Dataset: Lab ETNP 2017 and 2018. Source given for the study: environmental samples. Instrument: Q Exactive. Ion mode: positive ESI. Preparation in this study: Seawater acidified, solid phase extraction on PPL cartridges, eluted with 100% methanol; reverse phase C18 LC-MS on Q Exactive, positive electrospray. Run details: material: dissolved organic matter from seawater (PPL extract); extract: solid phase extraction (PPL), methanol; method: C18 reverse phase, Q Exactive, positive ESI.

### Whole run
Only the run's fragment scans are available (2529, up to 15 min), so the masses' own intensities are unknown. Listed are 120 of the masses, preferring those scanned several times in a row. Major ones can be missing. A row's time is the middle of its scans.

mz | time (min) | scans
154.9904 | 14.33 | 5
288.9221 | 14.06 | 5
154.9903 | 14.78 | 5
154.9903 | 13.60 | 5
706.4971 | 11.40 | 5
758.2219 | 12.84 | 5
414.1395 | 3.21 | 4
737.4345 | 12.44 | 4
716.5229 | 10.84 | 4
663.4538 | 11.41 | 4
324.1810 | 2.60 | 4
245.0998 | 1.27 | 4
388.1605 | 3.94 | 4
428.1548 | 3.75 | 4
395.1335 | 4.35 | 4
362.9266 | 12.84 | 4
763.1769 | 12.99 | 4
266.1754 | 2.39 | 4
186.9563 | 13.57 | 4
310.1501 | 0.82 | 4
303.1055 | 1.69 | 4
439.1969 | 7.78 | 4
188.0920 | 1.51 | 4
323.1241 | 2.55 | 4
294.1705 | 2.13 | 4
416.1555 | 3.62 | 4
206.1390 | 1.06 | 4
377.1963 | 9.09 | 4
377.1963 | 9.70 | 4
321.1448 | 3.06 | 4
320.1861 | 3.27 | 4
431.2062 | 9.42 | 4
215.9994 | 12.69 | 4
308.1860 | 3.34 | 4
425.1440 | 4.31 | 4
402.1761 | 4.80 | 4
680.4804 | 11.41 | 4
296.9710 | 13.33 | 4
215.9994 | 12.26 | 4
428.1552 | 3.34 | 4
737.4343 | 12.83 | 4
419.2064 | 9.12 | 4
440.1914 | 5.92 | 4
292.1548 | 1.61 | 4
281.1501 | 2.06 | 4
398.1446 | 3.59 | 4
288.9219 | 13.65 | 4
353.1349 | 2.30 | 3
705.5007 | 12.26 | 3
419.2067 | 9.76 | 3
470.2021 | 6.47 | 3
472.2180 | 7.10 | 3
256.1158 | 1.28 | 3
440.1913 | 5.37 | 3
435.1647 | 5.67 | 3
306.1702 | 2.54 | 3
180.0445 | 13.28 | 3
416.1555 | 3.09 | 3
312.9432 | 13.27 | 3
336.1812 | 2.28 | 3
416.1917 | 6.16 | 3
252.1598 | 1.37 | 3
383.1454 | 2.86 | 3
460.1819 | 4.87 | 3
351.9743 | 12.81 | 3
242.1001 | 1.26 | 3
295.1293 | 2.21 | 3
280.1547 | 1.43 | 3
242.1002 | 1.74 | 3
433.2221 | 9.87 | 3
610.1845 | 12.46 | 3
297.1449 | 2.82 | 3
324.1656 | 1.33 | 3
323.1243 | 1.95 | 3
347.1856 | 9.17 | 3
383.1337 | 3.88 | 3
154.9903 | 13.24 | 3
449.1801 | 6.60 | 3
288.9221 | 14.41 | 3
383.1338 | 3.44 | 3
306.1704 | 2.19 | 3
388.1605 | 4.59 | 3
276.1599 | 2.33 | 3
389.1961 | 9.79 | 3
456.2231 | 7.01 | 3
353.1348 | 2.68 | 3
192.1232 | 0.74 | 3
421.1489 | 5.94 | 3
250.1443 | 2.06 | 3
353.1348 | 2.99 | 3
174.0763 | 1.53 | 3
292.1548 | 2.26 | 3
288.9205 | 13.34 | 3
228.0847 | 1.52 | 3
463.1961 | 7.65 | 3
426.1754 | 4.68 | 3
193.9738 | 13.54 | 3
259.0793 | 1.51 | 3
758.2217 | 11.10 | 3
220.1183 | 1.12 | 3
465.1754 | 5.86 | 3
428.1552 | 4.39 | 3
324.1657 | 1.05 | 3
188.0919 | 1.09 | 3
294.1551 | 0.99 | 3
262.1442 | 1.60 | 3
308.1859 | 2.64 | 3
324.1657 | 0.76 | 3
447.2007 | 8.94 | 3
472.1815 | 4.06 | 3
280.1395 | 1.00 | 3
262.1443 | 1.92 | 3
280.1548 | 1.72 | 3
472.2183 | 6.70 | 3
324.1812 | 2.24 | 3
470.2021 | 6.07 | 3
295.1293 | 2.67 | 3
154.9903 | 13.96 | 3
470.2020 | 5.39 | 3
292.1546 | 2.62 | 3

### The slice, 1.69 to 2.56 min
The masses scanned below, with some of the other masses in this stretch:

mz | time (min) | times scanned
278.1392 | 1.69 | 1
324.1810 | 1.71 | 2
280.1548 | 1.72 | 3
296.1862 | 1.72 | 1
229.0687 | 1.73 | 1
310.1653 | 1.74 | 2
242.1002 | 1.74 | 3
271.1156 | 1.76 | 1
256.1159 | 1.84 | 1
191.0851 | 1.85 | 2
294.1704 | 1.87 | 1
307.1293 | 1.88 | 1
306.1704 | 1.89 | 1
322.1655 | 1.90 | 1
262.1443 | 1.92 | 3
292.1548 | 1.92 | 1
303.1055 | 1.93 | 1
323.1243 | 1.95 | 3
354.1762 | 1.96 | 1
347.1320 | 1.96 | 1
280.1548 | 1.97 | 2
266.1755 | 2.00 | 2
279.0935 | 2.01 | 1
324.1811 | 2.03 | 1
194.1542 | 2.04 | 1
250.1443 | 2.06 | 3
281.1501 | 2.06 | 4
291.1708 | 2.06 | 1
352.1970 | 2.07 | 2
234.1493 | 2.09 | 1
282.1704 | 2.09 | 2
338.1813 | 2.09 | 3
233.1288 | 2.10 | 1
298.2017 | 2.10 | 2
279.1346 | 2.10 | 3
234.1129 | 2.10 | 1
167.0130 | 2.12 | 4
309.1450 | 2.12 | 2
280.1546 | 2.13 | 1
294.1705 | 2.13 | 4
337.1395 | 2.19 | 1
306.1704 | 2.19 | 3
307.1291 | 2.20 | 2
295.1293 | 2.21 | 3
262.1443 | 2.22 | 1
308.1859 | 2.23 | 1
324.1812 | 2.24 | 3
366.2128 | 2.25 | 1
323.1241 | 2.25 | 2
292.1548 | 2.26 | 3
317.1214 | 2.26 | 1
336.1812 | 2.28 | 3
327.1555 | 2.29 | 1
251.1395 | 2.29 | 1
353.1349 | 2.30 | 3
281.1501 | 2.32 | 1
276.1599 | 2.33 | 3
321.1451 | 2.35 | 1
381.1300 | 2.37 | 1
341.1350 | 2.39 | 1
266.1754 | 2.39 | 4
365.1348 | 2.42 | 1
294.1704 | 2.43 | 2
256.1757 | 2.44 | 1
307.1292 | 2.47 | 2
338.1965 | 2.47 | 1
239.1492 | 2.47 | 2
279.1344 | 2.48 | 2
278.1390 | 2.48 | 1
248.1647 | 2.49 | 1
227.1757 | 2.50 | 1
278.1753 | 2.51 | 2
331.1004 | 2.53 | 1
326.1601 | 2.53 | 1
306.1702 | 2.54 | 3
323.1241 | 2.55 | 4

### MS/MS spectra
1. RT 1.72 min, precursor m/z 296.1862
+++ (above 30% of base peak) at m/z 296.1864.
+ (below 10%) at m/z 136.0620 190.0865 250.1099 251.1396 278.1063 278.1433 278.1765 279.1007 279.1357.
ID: Ion formula probably C16H26NO4+.

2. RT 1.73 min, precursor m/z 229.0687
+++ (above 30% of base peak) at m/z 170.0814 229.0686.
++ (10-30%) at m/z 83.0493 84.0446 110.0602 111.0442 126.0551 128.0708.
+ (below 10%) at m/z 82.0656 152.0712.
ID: Small ions: 152.0712 C8H10NO2+, 126.0551 C6H8NO2+, 110.0602 C6H8NO+, 84.0446 C4H6NO+, 83.0493 C5H7O+, 82.0656 C5H8N+.

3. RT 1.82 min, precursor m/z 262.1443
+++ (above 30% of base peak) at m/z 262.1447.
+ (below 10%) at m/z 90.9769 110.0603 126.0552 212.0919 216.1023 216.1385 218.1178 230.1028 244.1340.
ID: Ion formula C15H20NO3+; adduct and structure open.
Peak assignments: 110.0603 C6H8NO+ loss of C9H12O2 | 126.0552 C6H8NO2+ loss of C9H12O | 216.1023 C13H14NO2+ loss of C2H6O | 216.1385 C14H18NO+ loss of CH2O2 | 218.1178 C13H16NO2+ loss of C2H4O | 244.1340 C15H18NO2+ loss of H2O | 262.1447 C15H20NO3+ precursor

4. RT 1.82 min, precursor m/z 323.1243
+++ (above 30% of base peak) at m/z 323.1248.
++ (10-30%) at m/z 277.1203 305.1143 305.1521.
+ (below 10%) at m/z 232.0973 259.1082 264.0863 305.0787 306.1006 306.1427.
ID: Ion formula C15H19N2O6+; adduct and structure open.
Peak assignments: 232.0973 C13H14NO3+ loss of C2H5NO3 | 259.1082 C14H15N2O3+ loss of CH2O2 + H2O | 264.0863 C13H14NO5+ loss of C2H5NO | 305.1143 C15H17N2O5+ loss of H2O | 323.1248 C15H19N2O6+ precursor

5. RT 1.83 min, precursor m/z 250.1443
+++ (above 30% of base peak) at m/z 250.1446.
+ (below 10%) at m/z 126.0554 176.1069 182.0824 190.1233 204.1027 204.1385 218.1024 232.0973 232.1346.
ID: Ion formula C14H20NO3+; adduct and structure open.
Peak assignments: 126.0554 C6H8NO2+ loss of C8H12O | 176.1069 C11H14NO+ loss of C3H6O2 | 182.0824 C9H12NO3+ loss of C5H8 | 190.1233 C12H16NO+ loss of C2H4O2 | 204.1027 C12H14NO2+ loss of C2H6O | 204.1385 C13H18NO+ loss of CH2O2 | 232.1346 C14H18NO2+ loss of H2O | 250.1446 C14H20NO3+ precursor

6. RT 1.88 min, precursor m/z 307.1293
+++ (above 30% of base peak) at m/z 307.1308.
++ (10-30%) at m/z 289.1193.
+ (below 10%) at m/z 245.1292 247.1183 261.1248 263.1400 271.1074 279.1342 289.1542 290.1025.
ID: Ion formula C15H19N2O5+; adduct and structure open.
Peak assignments: 245.1292 C14H17N2O2+ loss of CH2O3 | 263.1400 C14H19N2O3+ loss of CO2 | 271.1074 C15H15N2O3+ loss of 2 H2O | 279.1342 C14H19N2O4+ loss of CO | 289.1193 C15H17N2O4+ loss of H2O | 290.1025 C15H16NO5+ loss of NH3 | 307.1308 C15H19N2O5+ precursor

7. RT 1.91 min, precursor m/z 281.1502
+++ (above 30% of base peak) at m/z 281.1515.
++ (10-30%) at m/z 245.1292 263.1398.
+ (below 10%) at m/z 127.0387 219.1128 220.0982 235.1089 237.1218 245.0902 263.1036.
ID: Ion formula C14H21N2O4+; adduct and structure open.
Structure candidates for C14H20N2O4 [M+H]+, most likely first: NCCCC(NC(Cc1ccccc1)C(=O)O)C(=O)O: 16% | 2,5-bis(propylamino)terephthalic acid, CCCNc1cc(C(=O)O)c(NCCC)cc1C(=O)O: 9% | something else: 75%
Peak assignments: 127.0387 C6H7O3+ loss of C8H14N2O | 219.1128 C12H15N2O2+ loss of C2H6O2 | 235.1089 C12H15N2O3+ loss of C2H6O | 245.1292 C14H17N2O2+ loss of 2 H2O | 263.1398 C14H19N2O3+ loss of H2O | 281.1515 C14H21N2O4+ precursor

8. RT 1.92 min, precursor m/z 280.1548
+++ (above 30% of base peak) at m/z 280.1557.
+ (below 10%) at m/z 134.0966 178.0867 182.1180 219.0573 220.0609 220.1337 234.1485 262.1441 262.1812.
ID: Ion formula C15H22NO4+; adduct and structure open.
Peak assignments: 134.0966 C9H12N+ loss of C6H10O4 | 178.0867 C10H12NO2+ loss of C5H10O2 | 182.1180 C10H16NO2+ loss of C5H6O2 | 220.1337 C13H18NO2+ loss of C2H4O2 | 234.1485 C14H20NO2+ loss of CH2O2 | 262.1441 C15H20NO3+ loss of H2O | 280.1557 C15H22NO4+ precursor

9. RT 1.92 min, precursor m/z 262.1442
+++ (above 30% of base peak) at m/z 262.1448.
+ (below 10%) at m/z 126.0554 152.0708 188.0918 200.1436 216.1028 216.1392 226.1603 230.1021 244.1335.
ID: Ion formula C15H20NO3+; adduct and structure open.
Peak assignments: 126.0554 C6H8NO2+ loss of C9H12O | 152.0708 C8H10NO2+ loss of C7H10O | 200.1436 C14H18N+ loss of CH2O3 | 216.1028 C13H14NO2+ loss of C2H6O | 216.1392 C14H18NO+ loss of CH2O2 | 244.1335 C15H18NO2+ loss of H2O | 262.1448 C15H20NO3+ precursor

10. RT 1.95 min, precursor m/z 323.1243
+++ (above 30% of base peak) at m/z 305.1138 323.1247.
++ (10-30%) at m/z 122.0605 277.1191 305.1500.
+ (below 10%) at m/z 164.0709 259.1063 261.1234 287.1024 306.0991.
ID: Ion formula C15H19N2O6+; adduct and structure open.
Peak assignments: 122.0605 C7H8NO+ | 164.0709 C9H10NO2+ loss of C6H9NO4 | 259.1063 C11H17NO6+• | 261.1234 C14H17N2O3+ loss of CH2O3 | 277.1191 C14H17N2O4+ loss of CH2O2 | 287.1024 C15H15N2O4+ loss of 2 H2O | 305.1138 C15H17N2O5+ loss of H2O | 323.1247 C15H19N2O6+ precursor

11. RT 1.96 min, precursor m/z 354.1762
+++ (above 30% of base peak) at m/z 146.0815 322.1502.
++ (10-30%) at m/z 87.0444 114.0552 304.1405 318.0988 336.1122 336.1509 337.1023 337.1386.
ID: C14H28NO9+; most likely C14H27NO9 as [M+H]+. No structure assigned.
Peak assignments: 87.0444 C4H7O2+ | 114.0552 C5H8NO2+ | 146.0815 C6H12NO3+ | 304.1405 C13H22NO7+ | 322.1502 C13H24NO8+ loss of CH4O

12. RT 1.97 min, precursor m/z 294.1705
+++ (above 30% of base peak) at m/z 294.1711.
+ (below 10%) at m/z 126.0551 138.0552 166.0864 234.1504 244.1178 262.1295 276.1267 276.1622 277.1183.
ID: Ion formula probably C16H24NO4+.

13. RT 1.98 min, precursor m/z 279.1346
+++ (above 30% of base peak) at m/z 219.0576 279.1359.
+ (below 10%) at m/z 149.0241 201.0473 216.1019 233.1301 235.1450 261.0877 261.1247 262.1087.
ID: Ion formula probably C14H19N2O4+. A better scan would help confirm this.

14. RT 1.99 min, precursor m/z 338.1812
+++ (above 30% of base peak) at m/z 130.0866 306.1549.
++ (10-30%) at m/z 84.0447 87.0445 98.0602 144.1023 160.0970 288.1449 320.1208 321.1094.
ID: C14H28NO8+; most likely C14H27NO8 as [M+H]+. No structure assigned.
Peak assignments: 84.0447 C4H6NO+ | 87.0445 C4H7O2+ | 98.0602 C5H8NO+ | 130.0866 C6H12NO2+ | 144.1023 C7H14NO2+ loss of C7H14O6 | 160.0970 C7H14NO3+ loss of C7H14O5 | 288.1449 C13H22NO6+ | 306.1549 C13H24NO7+ loss of CH4O

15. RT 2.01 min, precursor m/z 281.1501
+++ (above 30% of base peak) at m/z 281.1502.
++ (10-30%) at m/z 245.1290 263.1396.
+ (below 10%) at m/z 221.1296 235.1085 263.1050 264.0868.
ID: Ion formula C14H21N2O4+; adduct and structure open.
Structure candidates for C14H20N2O4 [M+H]+, most likely first: NCCCC(NC(Cc1ccccc1)C(=O)O)C(=O)O: 16% | 2,5-bis(propylamino)terephthalic acid, CCCNc1cc(C(=O)O)c(NCCC)cc1C(=O)O: 9% | something else: 75%
Peak assignments: 245.1290 C14H17N2O2+ loss of 2 H2O | 263.1396 C14H19N2O3+ loss of H2O | 281.1502 C14H21N2O4+ precursor

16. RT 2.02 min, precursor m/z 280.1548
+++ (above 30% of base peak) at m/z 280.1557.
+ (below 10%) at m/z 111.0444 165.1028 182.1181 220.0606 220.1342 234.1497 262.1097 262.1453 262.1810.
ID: Ion formula C15H22NO4+; adduct and structure open.
Peak assignments: 111.0444 C6H7O2+ loss of C9H15NO2 | 182.1181 C10H16NO2+ loss of C5H6O2 | 220.1342 C13H18NO2+ loss of C2H4O2 | 234.1497 C14H20NO2+ loss of CH2O2 | 280.1557 C15H22NO4+ precursor

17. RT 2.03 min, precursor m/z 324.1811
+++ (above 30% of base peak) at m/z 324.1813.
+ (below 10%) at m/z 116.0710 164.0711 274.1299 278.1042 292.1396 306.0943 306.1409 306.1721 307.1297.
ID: Ion formula probably C17H26NO5+. A better scan would help confirm this.

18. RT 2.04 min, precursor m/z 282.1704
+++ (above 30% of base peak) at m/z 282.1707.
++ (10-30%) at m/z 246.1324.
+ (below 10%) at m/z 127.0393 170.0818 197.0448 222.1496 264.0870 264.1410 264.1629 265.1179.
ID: Ion formula probably C15H24NO4+.

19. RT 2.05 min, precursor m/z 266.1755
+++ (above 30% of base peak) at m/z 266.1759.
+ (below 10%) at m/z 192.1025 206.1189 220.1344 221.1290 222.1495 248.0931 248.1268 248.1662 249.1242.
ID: Ion formula probably C15H24NO3+.
Peak assignments: 192.1025 C11H14NO2+ loss of C4H10O | 206.1189 C12H16NO2+ loss of C3H8O | 220.1344 C13H18NO2+ loss of C2H6O | 222.1495 C13H20NO2+ loss of C2H4O | 266.1759 C15H24NO3+ precursor

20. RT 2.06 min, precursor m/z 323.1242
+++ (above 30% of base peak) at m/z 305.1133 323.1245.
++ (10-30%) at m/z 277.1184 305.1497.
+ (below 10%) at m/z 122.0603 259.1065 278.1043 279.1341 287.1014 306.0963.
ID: Ion formula C15H19N2O6+; adduct and structure open.
Peak assignments: 122.0603 C7H8NO+ | 277.1184 C14H17N2O4+ loss of CH2O2 | 279.1341 C14H19N2O4+ loss of CO2 | 305.1133 C15H17N2O5+ loss of H2O | 323.1245 C15H19N2O6+ precursor

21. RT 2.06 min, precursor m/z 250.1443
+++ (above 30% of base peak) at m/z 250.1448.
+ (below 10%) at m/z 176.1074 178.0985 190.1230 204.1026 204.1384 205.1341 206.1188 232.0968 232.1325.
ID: Ion formula C14H20NO3+; adduct and structure open.
Peak assignments: 176.1074 C11H14NO+ loss of C3H6O2 | 178.0985 C11H14O2+• | 190.1230 C12H16NO+ loss of C2H4O2 | 204.1026 C12H14NO2+ loss of C2H6O | 204.1384 C13H18NO+ loss of CH2O2 | 206.1188 C12H16NO2+ loss of C2H4O | 250.1448 C14H20NO3+ precursor

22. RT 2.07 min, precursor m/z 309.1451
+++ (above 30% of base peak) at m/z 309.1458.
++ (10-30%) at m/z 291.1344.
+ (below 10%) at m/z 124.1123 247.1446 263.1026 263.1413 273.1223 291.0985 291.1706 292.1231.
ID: Ion formula C15H21N2O5+; adduct and structure open.
Peak assignments: 124.1123 C8H14N+ loss of C7H7NO5 | 247.1446 C14H19N2O2+ loss of CH2O3 | 263.1026 C13H15N2O4+ loss of C2H6O | 291.1344 C15H19N2O4+ loss of H2O | 309.1458 C15H21N2O5+ precursor

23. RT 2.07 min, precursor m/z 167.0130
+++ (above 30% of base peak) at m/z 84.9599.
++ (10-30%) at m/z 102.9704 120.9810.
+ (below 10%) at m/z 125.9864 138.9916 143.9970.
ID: Likely inorganic or metal-containing ion.

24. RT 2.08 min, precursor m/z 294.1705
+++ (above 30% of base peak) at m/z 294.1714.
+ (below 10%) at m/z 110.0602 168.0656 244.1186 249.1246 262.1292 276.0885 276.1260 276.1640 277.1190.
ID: Ion formula probably C16H24NO4+.
Peak assignments: 110.0602 C6H8NO+ loss of C10H16O3 | 168.0656 C8H10NO3+ loss of C8H14O | 294.1714 C16H24NO4+ precursor

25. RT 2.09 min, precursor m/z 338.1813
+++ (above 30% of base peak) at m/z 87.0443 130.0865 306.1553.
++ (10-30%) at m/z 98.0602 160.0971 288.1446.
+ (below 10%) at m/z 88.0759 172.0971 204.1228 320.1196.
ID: C14H28NO8+; most likely C14H27NO8 as [M+H]+. No structure assigned.
Peak assignments: 87.0443 C4H7O2+ | 88.0759 C4H10NO+ | 98.0602 C5H8NO+ | 130.0865 C6H12NO2+ | 160.0971 C7H14NO3+ loss of C7H14O5 | 172.0971 C8H14NO3+ loss of C6H14O5 | 204.1228 C9H18NO4+ loss of C5H10O4 | 288.1446 C13H22NO6+ | 306.1553 C13H24NO7+ loss of CH4O

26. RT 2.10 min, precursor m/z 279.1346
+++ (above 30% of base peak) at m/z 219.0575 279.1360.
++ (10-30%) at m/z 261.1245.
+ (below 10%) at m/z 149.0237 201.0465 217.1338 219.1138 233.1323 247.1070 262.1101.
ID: Ion formula C14H19N2O4+; adduct and structure open. A better scan would help confirm this.

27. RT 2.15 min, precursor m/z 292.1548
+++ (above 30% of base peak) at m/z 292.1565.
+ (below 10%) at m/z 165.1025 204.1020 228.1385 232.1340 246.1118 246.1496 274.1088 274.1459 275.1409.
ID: C16H22NO4+; most likely C16H21NO4 as [M+H]+. No structure assigned.
Structure candidates for C16H21NO4 [M+H]+, most likely first: 4-cyano-4-(3,4-dimethoxyphenyl)-5-methylhexanoic acid, COc1ccc(C(C#N)(CCC(=O)O)C(C)C)cc1OC: 20% | something else: 80%
Peak assignments: 204.1020 C12H14NO2+ loss of C4H8O2 | 228.1385 C15H18NO+ loss of CH2O2 + H2O | 232.1340 C14H18NO2+ loss of C2H4O2 | 246.1496 C15H20NO2+ loss of CH2O2 | 292.1565 C16H22NO4+ precursor

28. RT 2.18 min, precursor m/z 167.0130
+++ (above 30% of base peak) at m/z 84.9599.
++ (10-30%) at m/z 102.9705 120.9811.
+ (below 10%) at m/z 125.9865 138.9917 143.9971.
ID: Likely inorganic or metal-containing ion.

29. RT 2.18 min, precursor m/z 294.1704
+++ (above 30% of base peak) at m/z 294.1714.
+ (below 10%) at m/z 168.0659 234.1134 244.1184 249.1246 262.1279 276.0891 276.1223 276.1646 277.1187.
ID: Ion formula probably C16H24NO4+.
Peak assignments: 168.0659 C8H10NO3+ loss of C8H14O | 234.1134 C13H16NO3+ loss of C3H8O | 294.1714 C16H24NO4+ precursor

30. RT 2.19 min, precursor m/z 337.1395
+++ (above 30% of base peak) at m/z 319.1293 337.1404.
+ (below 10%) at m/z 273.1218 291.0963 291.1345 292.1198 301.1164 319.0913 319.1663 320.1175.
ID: C16H21N2O6+; most likely C16H20N2O6 as [M+H]+. No structure assigned.
Peak assignments: 273.1218 C12H19NO6+• | 291.1345 C15H19N2O4+ loss of CH2O2 | 319.1293 C16H19N2O5+ loss of H2O | 337.1404 C16H21N2O6+ precursor

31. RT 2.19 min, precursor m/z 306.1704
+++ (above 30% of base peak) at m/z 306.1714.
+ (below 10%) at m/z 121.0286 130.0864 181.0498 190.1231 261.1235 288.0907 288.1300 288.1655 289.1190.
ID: Ion formula probably C17H24NO4+.
Structure candidates for C17H23NO4 [M+H]+, most likely first: Lunacridine, COc1c(CC(O)C(C)C)c(=O)n(C)c2c(OC)cccc12: 10% | something else: 90%
Peak assignments: 121.0286 C7H5O2+ loss of C10H19NO2 | 130.0864 C6H12NO2+ loss of C11H12O2 | 181.0498 C9H9O4+ loss of C8H15N | 190.1231 C12H16NO+ loss of C5H8O3 | 306.1714 C17H24NO4+ precursor

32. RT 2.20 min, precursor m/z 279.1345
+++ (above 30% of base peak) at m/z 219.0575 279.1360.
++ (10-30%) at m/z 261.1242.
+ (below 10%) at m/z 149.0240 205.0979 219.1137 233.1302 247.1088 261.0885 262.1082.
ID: Ion formula C14H19N2O4+; adduct and structure open. A better scan would help confirm this.

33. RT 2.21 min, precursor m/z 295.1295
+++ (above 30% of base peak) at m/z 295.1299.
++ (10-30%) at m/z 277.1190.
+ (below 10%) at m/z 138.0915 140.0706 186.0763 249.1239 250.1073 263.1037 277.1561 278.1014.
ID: C14H19N2O5+; most likely C14H18N2O5 as [M+H]+. No structure assigned.
Structure candidates for C14H18N2O5 [M+H]+, most likely first: NC(=O)C(CCC(=O)O)N1C(=O)C2C3CCC(C3)C2C1=O: 7% | NC(=O)CCC(C(=O)O)N1C(=O)C2C3CCC(C3)C2C1=O: 6% | something else: 87%
Peak assignments: 138.0915 C8H12NO+ loss of C6H7NO4 | 140.0706 C7H10NO2+ loss of C7H9NO3 | 186.0763 C8H12NO4+ loss of C6H7NO | 249.1239 C13H17N2O3+ loss of CH2O2 | 250.1073 C13H16NO4+ loss of CH3NO | 263.1037 C13H15N2O4+ loss of CH4O | 277.1190 C14H17N2O4+ loss of H2O | 295.1299 C14H19N2O5+ precursor

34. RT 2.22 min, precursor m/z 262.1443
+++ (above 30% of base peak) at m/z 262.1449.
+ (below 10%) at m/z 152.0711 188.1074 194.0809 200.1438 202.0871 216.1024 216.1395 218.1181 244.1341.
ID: C15H20NO3+; most likely C15H19NO3 as [M+H]+. No structure assigned.
Structure candidates for C15H19NO3 [M+H]+, most likely first: O=C1CC2C(=CCN3C(=O)CC4CCCCC423)CO1: 21% | CC1=C2C3OC(=O)C(C)C3CCC2(C)C=CC1=NO: 8% | CC1=C2CC34OC3(C)CC3NC34C(C)CC2OC1=O: 5% | O=C1C=C2CCN3C(=O)CC4CCCCC43C2CO1: 3% | something else: 63%
Peak assignments: 152.0711 C8H10NO2+ loss of C7H10O | 188.1074 C12H14NO+ loss of C3H6O2 | 194.0809 C10H12NO3+ loss of C5H8 | 200.1438 C14H18N+ loss of CH2O3 | 202.0871 C12H12NO2+ loss of C3H8O | 216.1024 C13H14NO2+ loss of C2H6O | 216.1395 C14H18NO+ loss of CH2O2 | 218.1181 C13H16NO2+ loss of C2H4O | 244.1341 C15H18NO2+ loss of H2O | 262.1449 C15H20NO3+ precursor

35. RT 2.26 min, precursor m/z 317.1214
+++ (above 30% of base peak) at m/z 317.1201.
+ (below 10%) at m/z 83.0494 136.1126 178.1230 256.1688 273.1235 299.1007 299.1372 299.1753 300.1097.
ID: Small ions: 136.1126 C9H14N+, 83.0494 C5H7O+.

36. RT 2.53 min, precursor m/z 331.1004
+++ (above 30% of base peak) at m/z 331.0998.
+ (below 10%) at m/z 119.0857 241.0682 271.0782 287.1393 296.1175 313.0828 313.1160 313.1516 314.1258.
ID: Small ions: 119.0857 C9H11+.

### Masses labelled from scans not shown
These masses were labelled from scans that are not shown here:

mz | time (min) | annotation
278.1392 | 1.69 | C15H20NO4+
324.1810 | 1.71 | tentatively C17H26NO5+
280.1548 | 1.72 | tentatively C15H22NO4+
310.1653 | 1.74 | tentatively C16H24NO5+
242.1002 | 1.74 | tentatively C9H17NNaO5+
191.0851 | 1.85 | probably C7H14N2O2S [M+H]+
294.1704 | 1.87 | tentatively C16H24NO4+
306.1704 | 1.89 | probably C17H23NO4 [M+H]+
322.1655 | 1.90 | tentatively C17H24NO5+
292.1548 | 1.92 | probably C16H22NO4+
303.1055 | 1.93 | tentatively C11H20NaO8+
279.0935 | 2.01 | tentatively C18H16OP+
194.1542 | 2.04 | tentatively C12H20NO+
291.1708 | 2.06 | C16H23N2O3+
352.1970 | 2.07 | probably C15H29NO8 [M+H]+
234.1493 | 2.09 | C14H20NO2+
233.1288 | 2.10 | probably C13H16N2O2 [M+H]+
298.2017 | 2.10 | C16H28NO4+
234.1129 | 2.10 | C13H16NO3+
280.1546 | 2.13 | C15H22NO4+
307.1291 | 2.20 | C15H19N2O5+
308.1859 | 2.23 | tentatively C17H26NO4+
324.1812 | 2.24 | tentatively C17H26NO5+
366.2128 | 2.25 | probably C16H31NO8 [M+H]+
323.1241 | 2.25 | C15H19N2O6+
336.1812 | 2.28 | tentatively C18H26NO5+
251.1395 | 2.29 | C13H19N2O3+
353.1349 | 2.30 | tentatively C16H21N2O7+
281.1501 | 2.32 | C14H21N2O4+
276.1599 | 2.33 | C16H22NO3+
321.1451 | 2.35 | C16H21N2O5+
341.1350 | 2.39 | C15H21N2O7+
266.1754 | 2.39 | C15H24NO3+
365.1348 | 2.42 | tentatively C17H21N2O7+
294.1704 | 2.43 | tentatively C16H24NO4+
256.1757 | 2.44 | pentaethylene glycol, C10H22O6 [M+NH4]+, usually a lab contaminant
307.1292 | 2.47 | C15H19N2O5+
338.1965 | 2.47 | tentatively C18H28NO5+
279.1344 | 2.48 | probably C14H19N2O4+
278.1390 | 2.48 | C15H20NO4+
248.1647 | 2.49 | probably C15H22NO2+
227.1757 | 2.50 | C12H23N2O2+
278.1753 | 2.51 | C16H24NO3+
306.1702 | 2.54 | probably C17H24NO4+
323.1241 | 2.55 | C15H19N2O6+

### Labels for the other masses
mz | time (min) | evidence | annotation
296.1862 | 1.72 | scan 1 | tentatively C16H26NO4+
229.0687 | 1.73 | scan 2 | unknown
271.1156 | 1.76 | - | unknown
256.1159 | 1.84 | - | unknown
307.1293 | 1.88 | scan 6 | C15H19N2O5+
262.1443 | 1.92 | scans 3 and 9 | C15H20NO3+
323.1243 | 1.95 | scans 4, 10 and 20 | C15H19N2O6+
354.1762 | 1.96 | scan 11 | probably C14H27NO9 [M+H]+
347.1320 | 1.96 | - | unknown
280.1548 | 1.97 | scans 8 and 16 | C15H22NO4+
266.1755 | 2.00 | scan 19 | tentatively C15H24NO3+
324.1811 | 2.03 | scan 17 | tentatively C17H26NO5+
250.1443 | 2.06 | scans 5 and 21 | C14H20NO3+
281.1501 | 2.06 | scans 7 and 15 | C14H21N2O4+
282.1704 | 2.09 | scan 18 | tentatively C15H24NO4+
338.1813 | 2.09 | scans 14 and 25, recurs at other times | probably C14H27NO8 [M+H]+ (perhaps background, or a peak's tail)
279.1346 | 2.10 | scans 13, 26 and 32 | tentatively C14H19N2O4+
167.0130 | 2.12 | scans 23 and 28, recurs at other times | probably an inorganic or metal-containing ion (perhaps background, or a peak's tail)
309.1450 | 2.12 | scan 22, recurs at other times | C15H21N2O5+ (perhaps background, or a peak's tail)
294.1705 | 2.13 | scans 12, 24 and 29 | tentatively C16H24NO4+
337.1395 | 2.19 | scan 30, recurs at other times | probably C16H20N2O6 [M+H]+ (perhaps background, or a peak's tail)
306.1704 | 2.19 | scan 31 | tentatively C17H24NO4+
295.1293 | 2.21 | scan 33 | probably C14H18N2O5 [M+H]+
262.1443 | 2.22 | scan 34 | probably C15H19NO3 [M+H]+
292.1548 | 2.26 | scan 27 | probably C16H21NO4 [M+H]+
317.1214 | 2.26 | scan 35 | unknown
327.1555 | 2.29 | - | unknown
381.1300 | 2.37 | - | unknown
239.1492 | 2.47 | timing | probably [M+H]+ of the molecule that gives 256.1757 (pentaethylene glycol), usually a lab contaminant
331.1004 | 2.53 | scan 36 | unknown
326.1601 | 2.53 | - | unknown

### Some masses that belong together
- At 2.44 min, 2 masses probably come from one molecule, pentaethylene glycol (C10H22O6), usually a lab contaminant: 256.1757 [M+NH4]+ and 239.1492 [M+H]+.